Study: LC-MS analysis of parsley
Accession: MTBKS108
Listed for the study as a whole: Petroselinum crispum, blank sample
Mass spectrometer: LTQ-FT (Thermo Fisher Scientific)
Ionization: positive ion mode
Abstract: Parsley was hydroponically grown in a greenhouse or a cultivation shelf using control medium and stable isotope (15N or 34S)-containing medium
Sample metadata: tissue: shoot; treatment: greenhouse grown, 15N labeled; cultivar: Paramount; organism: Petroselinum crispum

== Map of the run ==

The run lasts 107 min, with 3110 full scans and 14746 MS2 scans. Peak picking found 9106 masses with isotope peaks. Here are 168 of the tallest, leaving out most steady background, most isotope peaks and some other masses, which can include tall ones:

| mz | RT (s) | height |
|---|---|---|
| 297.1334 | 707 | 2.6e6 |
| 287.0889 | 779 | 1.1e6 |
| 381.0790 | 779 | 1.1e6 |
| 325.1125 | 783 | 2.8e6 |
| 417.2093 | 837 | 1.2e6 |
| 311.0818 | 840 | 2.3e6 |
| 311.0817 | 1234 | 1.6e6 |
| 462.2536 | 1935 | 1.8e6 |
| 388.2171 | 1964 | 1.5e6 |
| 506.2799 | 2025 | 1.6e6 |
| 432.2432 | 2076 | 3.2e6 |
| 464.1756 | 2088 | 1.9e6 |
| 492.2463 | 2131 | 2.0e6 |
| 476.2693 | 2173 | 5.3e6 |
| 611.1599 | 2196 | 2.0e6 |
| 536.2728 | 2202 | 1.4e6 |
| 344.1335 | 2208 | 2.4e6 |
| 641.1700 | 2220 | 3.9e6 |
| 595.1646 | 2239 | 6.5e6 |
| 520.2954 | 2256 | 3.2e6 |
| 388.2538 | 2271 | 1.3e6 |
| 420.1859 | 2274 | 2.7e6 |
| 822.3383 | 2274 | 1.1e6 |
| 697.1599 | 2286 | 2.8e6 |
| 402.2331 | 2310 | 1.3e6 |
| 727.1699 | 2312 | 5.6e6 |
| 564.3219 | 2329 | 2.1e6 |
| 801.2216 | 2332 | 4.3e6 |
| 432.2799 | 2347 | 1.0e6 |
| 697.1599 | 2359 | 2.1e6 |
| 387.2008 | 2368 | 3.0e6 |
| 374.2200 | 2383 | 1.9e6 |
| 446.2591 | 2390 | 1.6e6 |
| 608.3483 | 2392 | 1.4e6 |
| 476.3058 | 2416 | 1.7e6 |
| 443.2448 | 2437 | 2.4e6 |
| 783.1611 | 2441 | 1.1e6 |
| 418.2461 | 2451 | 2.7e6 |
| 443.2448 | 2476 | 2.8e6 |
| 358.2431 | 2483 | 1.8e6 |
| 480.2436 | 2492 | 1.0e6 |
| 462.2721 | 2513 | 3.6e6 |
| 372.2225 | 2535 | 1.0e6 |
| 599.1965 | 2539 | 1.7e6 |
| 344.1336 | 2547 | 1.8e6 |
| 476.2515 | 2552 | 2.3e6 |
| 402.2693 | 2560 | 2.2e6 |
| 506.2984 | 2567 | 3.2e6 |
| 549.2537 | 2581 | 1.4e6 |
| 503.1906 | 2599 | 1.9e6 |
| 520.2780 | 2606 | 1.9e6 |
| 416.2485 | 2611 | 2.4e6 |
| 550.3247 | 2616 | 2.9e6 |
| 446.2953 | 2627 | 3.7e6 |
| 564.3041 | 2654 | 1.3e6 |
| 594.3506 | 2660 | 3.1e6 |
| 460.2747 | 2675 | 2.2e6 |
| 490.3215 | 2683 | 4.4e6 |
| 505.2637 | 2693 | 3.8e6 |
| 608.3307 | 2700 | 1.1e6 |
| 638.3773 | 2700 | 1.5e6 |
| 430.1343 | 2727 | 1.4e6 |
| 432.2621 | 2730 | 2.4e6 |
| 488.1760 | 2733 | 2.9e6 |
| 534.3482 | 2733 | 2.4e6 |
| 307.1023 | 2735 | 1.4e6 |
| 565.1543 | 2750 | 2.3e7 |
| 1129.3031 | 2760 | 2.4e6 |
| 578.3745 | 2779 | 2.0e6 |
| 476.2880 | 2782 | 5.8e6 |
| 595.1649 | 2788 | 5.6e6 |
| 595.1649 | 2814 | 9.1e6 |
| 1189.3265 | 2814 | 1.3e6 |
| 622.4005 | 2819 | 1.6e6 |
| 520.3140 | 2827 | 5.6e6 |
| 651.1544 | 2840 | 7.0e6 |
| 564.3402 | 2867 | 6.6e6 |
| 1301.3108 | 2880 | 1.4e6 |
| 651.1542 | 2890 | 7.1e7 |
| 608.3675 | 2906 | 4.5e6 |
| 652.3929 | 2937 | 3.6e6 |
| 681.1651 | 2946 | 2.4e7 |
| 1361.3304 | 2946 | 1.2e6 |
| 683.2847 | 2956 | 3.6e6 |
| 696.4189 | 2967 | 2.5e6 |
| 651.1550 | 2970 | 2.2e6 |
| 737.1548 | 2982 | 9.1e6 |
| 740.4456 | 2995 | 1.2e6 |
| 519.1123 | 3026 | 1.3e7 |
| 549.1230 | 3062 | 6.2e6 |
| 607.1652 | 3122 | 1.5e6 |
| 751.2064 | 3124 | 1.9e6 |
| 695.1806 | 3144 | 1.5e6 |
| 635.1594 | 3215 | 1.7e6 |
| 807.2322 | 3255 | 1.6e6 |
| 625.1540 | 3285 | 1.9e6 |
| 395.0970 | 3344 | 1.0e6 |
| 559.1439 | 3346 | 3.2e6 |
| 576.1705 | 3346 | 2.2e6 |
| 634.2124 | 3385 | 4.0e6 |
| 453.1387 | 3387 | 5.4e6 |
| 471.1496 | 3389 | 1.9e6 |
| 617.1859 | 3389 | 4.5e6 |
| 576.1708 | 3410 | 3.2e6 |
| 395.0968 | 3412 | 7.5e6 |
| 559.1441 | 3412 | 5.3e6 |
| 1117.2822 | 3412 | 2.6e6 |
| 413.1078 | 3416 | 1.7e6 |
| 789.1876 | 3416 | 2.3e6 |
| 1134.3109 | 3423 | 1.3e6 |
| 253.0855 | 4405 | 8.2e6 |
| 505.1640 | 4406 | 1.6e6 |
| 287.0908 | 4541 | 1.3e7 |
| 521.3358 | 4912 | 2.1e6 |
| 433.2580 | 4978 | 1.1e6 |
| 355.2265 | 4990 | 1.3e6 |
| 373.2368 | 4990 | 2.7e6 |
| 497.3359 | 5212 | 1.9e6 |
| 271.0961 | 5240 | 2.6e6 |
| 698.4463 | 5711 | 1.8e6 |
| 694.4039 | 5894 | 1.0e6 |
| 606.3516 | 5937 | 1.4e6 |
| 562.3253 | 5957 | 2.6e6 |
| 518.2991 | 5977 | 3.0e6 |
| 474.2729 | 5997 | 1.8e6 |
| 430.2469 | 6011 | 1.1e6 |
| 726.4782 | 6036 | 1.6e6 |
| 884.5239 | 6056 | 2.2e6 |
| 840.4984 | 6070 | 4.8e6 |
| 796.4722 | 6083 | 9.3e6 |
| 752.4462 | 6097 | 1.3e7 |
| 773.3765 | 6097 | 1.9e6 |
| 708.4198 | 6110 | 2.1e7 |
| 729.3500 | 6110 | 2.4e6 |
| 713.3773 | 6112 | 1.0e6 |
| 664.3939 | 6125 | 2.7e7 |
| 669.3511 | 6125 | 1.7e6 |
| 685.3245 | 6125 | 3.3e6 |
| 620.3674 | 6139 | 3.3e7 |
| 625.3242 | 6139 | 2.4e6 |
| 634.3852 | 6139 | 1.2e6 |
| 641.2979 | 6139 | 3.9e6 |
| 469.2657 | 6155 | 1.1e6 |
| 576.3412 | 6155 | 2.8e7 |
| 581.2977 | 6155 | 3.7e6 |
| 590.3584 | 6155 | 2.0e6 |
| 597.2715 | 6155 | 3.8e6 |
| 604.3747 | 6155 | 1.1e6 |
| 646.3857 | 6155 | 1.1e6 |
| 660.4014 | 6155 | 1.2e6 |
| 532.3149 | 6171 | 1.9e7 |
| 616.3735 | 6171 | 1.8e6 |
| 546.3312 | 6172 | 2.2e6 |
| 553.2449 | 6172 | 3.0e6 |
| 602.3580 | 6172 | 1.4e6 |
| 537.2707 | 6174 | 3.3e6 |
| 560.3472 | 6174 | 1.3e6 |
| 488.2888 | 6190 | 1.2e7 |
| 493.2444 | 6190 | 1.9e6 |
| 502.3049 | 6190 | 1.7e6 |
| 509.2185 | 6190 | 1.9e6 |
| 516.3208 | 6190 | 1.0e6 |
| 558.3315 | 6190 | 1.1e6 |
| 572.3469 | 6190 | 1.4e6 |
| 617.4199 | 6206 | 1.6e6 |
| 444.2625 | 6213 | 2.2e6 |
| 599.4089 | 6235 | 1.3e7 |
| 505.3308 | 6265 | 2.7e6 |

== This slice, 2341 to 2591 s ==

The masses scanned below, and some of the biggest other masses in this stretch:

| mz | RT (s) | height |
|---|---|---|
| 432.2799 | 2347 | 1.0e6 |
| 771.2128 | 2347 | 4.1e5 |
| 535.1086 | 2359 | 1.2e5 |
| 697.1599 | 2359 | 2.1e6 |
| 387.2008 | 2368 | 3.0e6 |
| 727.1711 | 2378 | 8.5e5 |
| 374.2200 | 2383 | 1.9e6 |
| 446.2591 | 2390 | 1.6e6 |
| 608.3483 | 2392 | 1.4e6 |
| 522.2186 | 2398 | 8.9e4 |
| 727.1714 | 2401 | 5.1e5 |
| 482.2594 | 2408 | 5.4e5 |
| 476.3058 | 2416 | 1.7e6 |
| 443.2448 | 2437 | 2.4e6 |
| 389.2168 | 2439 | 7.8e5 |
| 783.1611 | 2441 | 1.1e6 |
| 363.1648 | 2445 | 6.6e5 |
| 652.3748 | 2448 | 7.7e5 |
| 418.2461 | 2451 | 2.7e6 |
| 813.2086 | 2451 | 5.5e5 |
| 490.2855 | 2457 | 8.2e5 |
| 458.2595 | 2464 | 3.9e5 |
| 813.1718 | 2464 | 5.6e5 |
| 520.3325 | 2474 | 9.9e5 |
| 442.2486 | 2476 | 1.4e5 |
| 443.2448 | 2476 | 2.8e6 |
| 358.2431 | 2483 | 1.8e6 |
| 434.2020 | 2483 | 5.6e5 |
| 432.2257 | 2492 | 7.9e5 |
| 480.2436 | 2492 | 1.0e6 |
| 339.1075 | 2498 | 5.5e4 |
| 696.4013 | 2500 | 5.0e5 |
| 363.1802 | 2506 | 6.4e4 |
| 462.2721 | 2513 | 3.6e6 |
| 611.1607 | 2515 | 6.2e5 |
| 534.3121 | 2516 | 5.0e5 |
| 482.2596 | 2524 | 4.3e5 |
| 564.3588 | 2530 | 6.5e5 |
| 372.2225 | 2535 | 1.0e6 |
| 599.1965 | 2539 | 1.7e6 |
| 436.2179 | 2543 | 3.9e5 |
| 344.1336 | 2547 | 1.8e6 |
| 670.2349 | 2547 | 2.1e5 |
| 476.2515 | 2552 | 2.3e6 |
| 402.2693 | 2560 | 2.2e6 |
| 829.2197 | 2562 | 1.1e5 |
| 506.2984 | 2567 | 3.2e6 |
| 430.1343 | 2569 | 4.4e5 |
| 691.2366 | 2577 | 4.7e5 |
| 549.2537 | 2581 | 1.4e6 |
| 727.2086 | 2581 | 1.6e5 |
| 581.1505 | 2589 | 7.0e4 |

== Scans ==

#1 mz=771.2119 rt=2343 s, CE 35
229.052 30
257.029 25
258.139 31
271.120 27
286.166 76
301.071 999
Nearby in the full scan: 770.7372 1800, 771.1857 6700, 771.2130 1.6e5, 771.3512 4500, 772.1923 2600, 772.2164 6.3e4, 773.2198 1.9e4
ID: Best ion formula, uncertain: C37H39O18+. Confidence 0.52.
Peaks:
301.071 = C16H13O6+

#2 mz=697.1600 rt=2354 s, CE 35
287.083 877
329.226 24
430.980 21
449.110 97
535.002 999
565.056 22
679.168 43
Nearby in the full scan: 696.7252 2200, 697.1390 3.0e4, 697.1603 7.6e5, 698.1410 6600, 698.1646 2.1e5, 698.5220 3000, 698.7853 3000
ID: Candidate ion formulas, none certain: C24H34N4O18P+, score 0.12.

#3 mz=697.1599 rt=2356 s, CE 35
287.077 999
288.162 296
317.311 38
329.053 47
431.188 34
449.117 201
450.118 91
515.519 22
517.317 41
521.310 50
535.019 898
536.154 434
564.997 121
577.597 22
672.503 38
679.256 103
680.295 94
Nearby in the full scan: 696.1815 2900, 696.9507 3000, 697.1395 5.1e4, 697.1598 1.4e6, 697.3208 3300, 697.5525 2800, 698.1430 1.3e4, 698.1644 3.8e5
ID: Candidate ion formulas, none certain: C24H34N4O18P+, score 0.19.

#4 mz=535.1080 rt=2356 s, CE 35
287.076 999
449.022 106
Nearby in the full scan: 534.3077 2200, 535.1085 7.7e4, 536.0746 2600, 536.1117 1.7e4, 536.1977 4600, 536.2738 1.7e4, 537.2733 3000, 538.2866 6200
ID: Best ion formula, uncertain: C24H23O14+. Confidence 0.72.
Peaks:
287.076 = C12H15O8+

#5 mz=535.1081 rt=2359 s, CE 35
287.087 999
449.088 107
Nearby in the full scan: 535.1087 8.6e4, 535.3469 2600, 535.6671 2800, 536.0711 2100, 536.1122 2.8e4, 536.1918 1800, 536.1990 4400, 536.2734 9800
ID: Best ion formula, uncertain: C24H23O14+. A better scan would help confirm this. Confidence 0.71.

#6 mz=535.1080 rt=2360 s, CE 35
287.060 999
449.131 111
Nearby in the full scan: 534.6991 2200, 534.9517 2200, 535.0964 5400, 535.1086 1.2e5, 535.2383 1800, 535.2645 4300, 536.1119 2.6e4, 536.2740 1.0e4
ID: Best ion formula, uncertain: C24H23O14+. Confidence 0.66.
Peaks:
287.060 = C8H15O11+
Candidates, with the chance of each:
O=C(O)CC(=O)OCC1OC(Oc2cc3c(O)cc(O)cc3[o+]c2-c2ccc(O)c(O)c2)C(O)C(O)C1O as [M]+: 0.07
Luteolin 7-O-(6''-malonylglucoside), O=C(O)CC(=O)OCC1OC(Oc2cc(O)c3c(=O)cc(-c4ccc(O)c(O)c4)oc3c2)C(O)C(O)C1O as [M+H]+: 0.03
none of these: 0.90

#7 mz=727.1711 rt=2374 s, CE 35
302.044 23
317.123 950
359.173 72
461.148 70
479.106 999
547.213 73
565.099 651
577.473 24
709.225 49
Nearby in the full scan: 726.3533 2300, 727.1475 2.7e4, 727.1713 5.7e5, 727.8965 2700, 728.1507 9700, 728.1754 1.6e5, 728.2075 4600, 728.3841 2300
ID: Candidate ion formulas, none certain: C23H41N2O20P2+, score 0.21.

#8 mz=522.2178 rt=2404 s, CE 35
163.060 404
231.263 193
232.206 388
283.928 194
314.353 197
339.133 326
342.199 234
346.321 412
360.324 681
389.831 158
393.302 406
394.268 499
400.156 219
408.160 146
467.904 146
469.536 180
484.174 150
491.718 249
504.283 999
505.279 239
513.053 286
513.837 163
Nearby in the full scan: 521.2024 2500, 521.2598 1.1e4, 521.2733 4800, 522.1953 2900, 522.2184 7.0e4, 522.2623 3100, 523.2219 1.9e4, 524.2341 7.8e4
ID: Best ion formula, uncertain: C22H36NO13+. Some main peaks are unassigned, so the spectrum may be mixed.

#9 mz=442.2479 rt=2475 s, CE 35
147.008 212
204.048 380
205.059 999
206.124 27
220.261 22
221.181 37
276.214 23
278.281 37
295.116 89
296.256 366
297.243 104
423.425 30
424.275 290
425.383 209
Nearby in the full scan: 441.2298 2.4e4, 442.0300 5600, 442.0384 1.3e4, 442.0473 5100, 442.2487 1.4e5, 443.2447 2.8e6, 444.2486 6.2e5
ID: No annotation.

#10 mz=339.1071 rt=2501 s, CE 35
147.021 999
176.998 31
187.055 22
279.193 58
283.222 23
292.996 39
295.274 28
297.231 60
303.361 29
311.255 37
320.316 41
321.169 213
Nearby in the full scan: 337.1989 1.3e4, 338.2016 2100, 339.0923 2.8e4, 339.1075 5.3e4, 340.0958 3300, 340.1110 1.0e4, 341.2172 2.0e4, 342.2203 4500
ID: Best ion formula, uncertain: C16H19O8+. A better scan would help confirm this. Some main peaks are unassigned, so the spectrum may be mixed.

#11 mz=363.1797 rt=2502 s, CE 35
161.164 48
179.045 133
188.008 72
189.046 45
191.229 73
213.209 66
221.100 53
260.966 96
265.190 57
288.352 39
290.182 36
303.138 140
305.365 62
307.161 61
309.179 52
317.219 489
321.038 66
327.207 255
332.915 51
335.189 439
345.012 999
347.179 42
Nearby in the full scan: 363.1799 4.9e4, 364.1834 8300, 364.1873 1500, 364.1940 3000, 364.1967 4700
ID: Best ion formula, uncertain: C20H27O6+. A better scan would help confirm this. Some main peaks are unassigned, so the spectrum may be mixed.

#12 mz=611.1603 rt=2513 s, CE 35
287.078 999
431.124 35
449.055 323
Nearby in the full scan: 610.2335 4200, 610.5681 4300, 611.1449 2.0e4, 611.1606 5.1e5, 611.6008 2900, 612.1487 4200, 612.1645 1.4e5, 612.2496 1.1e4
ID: Composition C27H31O16+; not identified further.

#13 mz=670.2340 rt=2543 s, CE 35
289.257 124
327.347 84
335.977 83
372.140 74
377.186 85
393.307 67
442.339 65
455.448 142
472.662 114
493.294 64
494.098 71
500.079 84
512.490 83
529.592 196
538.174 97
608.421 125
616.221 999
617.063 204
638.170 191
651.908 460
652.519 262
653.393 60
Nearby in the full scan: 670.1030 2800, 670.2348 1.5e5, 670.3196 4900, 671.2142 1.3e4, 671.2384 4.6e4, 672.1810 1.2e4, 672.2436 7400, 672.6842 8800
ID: Best ion formula, uncertain: C30H40NO16+. Some main peaks are unassigned, so the spectrum may be mixed.

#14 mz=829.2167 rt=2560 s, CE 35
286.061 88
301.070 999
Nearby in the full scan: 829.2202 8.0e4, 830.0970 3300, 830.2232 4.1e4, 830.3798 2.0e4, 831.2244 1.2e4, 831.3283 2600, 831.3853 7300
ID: Best ion formula, uncertain: C39H41O20+. Confidence 0.63.
Peaks:
301.070 = C16H13O6+
Candidates for C39H40O20 [M+H]+, with the chance of each:
COc1cc(-c2cc(=O)c3c(O)cc(OC4OC(CO)C(O)C(O)C4OC4OC(COC(C)=O)C(O)C(O)C4OC(=O)C=Cc4ccc(O)c(O)c4)cc3o2)ccc1O: 0.26
none of these: 0.74

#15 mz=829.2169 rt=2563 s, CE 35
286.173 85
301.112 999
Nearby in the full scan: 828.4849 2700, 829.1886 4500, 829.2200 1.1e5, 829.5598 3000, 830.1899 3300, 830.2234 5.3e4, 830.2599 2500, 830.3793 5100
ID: Best ion formula, uncertain: C39H41O20+. A better scan would help confirm this. Confidence 0.70.
Peaks:
301.112 = C10H21O10+
Candidates for C39H40O20 [M+H]+, with the chance of each:
COc1cc(-c2cc(=O)c3c(O)cc(OC4OC(CO)C(O)C(O)C4OC4OC(COC(C)=O)C(O)C(O)C4OC(=O)C=Cc4ccc(O)c(O)c4)cc3o2)ccc1O: 0.17
none of these: 0.83

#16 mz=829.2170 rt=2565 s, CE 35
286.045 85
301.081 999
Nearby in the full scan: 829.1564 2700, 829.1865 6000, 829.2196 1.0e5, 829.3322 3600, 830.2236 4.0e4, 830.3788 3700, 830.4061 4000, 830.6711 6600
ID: Best ion formula, uncertain: C39H41O20+. A better scan would help confirm this. Some main peaks are unassigned, so the spectrum may be mixed.

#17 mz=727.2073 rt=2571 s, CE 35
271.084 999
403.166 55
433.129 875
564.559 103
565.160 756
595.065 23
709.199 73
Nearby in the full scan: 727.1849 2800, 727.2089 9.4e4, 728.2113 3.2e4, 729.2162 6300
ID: Candidate ion formulas, none certain: C24H43N2O21S+, score 0.22; C37H35N4O10S+, score 0.08.

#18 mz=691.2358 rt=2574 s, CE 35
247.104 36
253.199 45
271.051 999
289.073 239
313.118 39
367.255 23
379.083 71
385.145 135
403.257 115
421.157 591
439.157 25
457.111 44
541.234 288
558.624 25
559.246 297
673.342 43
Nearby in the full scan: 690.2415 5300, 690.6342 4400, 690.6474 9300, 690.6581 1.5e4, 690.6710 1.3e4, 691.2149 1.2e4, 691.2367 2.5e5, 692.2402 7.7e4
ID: Unknown.

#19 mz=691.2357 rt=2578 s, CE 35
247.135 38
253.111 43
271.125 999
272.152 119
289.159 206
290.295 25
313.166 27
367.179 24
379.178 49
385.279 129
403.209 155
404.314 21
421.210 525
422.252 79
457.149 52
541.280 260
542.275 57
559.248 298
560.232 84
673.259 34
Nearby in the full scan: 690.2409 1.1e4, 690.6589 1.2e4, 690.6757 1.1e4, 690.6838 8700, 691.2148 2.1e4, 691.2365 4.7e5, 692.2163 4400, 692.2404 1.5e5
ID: Candidate ion formulas, none certain: C33H43N2O10S2+, score 0.10.

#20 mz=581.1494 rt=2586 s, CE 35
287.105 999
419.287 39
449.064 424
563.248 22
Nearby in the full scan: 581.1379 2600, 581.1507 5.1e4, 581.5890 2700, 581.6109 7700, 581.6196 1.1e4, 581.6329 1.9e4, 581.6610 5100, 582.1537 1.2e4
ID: Best ion formula, uncertain: C26H29O15+. A better scan would help confirm this. The spectrum may be mixed.

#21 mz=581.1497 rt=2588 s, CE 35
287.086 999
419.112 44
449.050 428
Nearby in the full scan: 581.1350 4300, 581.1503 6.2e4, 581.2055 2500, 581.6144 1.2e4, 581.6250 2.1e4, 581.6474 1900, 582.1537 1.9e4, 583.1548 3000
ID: Best ion formula, uncertain: C26H29O15+. A better scan would help confirm this. Confidence 0.74.
Peaks:
419.112 = C24H19O7+
449.050 = C23H13O10+

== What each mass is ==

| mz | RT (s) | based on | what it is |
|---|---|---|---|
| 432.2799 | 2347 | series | probably a PEG-type polymer or detergent, in a series with steps of C2H4O |
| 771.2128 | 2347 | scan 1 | tentatively C37H39O18+ |
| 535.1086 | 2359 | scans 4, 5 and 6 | tentatively C24H23O14+ |
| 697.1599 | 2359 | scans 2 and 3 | unassigned |
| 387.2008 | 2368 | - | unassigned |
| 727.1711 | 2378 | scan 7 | unassigned |
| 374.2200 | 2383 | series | probably a PEG-type polymer or detergent, in a series with steps of C2H4O |
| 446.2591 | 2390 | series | probably a PEG-type polymer or detergent, in a series with steps of C2H4O |
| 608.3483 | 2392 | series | probably a PEG-type polymer or detergent, in a series with steps of C2H4O |
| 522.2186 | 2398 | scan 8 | tentatively C22H36NO13+ (the spectrum may be mixed) |
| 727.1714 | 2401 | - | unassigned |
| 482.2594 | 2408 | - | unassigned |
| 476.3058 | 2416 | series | probably a PEG-type polymer or detergent, in a series with steps of C2H4O |
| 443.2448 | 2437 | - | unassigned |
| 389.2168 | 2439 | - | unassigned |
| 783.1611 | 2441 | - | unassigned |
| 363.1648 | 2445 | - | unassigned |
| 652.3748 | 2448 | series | probably a PEG-type polymer or detergent, in a series with steps of C2H4O |
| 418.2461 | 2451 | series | probably a PEG-type polymer or detergent, in a series with steps of C2H4O |
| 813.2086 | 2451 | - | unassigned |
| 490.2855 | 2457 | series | probably a PEG-type polymer or detergent, in a series with steps of C2H4O |
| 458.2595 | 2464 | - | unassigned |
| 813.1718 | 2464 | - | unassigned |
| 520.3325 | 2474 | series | probably a PEG-type polymer or detergent, in a series with steps of C2H4O |
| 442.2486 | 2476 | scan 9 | unassigned |
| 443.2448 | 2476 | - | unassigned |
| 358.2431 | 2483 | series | probably a PEG-type polymer or detergent, in a series with steps of C2H4O |
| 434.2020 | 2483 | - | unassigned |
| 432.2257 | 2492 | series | probably a PEG-type polymer or detergent, in a series with steps of C2H4O |
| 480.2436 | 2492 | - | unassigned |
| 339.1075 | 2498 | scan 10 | tentatively C16H19O8+ (the spectrum may be mixed) |
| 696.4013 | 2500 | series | probably a PEG-type polymer or detergent, in a series with steps of C2H4O |
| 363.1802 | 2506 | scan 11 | tentatively C20H27O6+ (the spectrum may be mixed) |
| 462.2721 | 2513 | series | probably a PEG-type polymer or detergent, in a series with steps of C2H4O |
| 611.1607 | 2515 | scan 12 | probably C27H31O16+ |
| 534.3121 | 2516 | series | probably a PEG-type polymer or detergent, in a series with steps of C2H4O |
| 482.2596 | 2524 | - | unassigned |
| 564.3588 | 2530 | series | probably a PEG-type polymer or detergent, in a series with steps of C2H4O |
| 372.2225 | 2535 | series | probably a PEG-type polymer or detergent, in a series with steps of C2H4O |
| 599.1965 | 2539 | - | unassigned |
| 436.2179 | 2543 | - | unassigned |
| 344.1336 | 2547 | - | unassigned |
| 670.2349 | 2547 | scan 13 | tentatively C30H40NO16+ (the spectrum may be mixed) |
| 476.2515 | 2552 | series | probably a PEG-type polymer or detergent, in a series with steps of C2H4O |
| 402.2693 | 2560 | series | probably a PEG-type polymer or detergent, in a series with steps of C2H4O |
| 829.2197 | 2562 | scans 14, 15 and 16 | tentatively C39H41O20+ |
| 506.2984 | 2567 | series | probably a PEG-type polymer or detergent, in a series with steps of C2H4O |
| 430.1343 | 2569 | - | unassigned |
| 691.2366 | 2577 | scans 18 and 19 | unassigned |
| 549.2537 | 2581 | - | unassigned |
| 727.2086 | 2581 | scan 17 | unassigned |
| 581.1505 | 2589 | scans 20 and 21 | tentatively C26H29O15+ (the spectrum may be mixed) |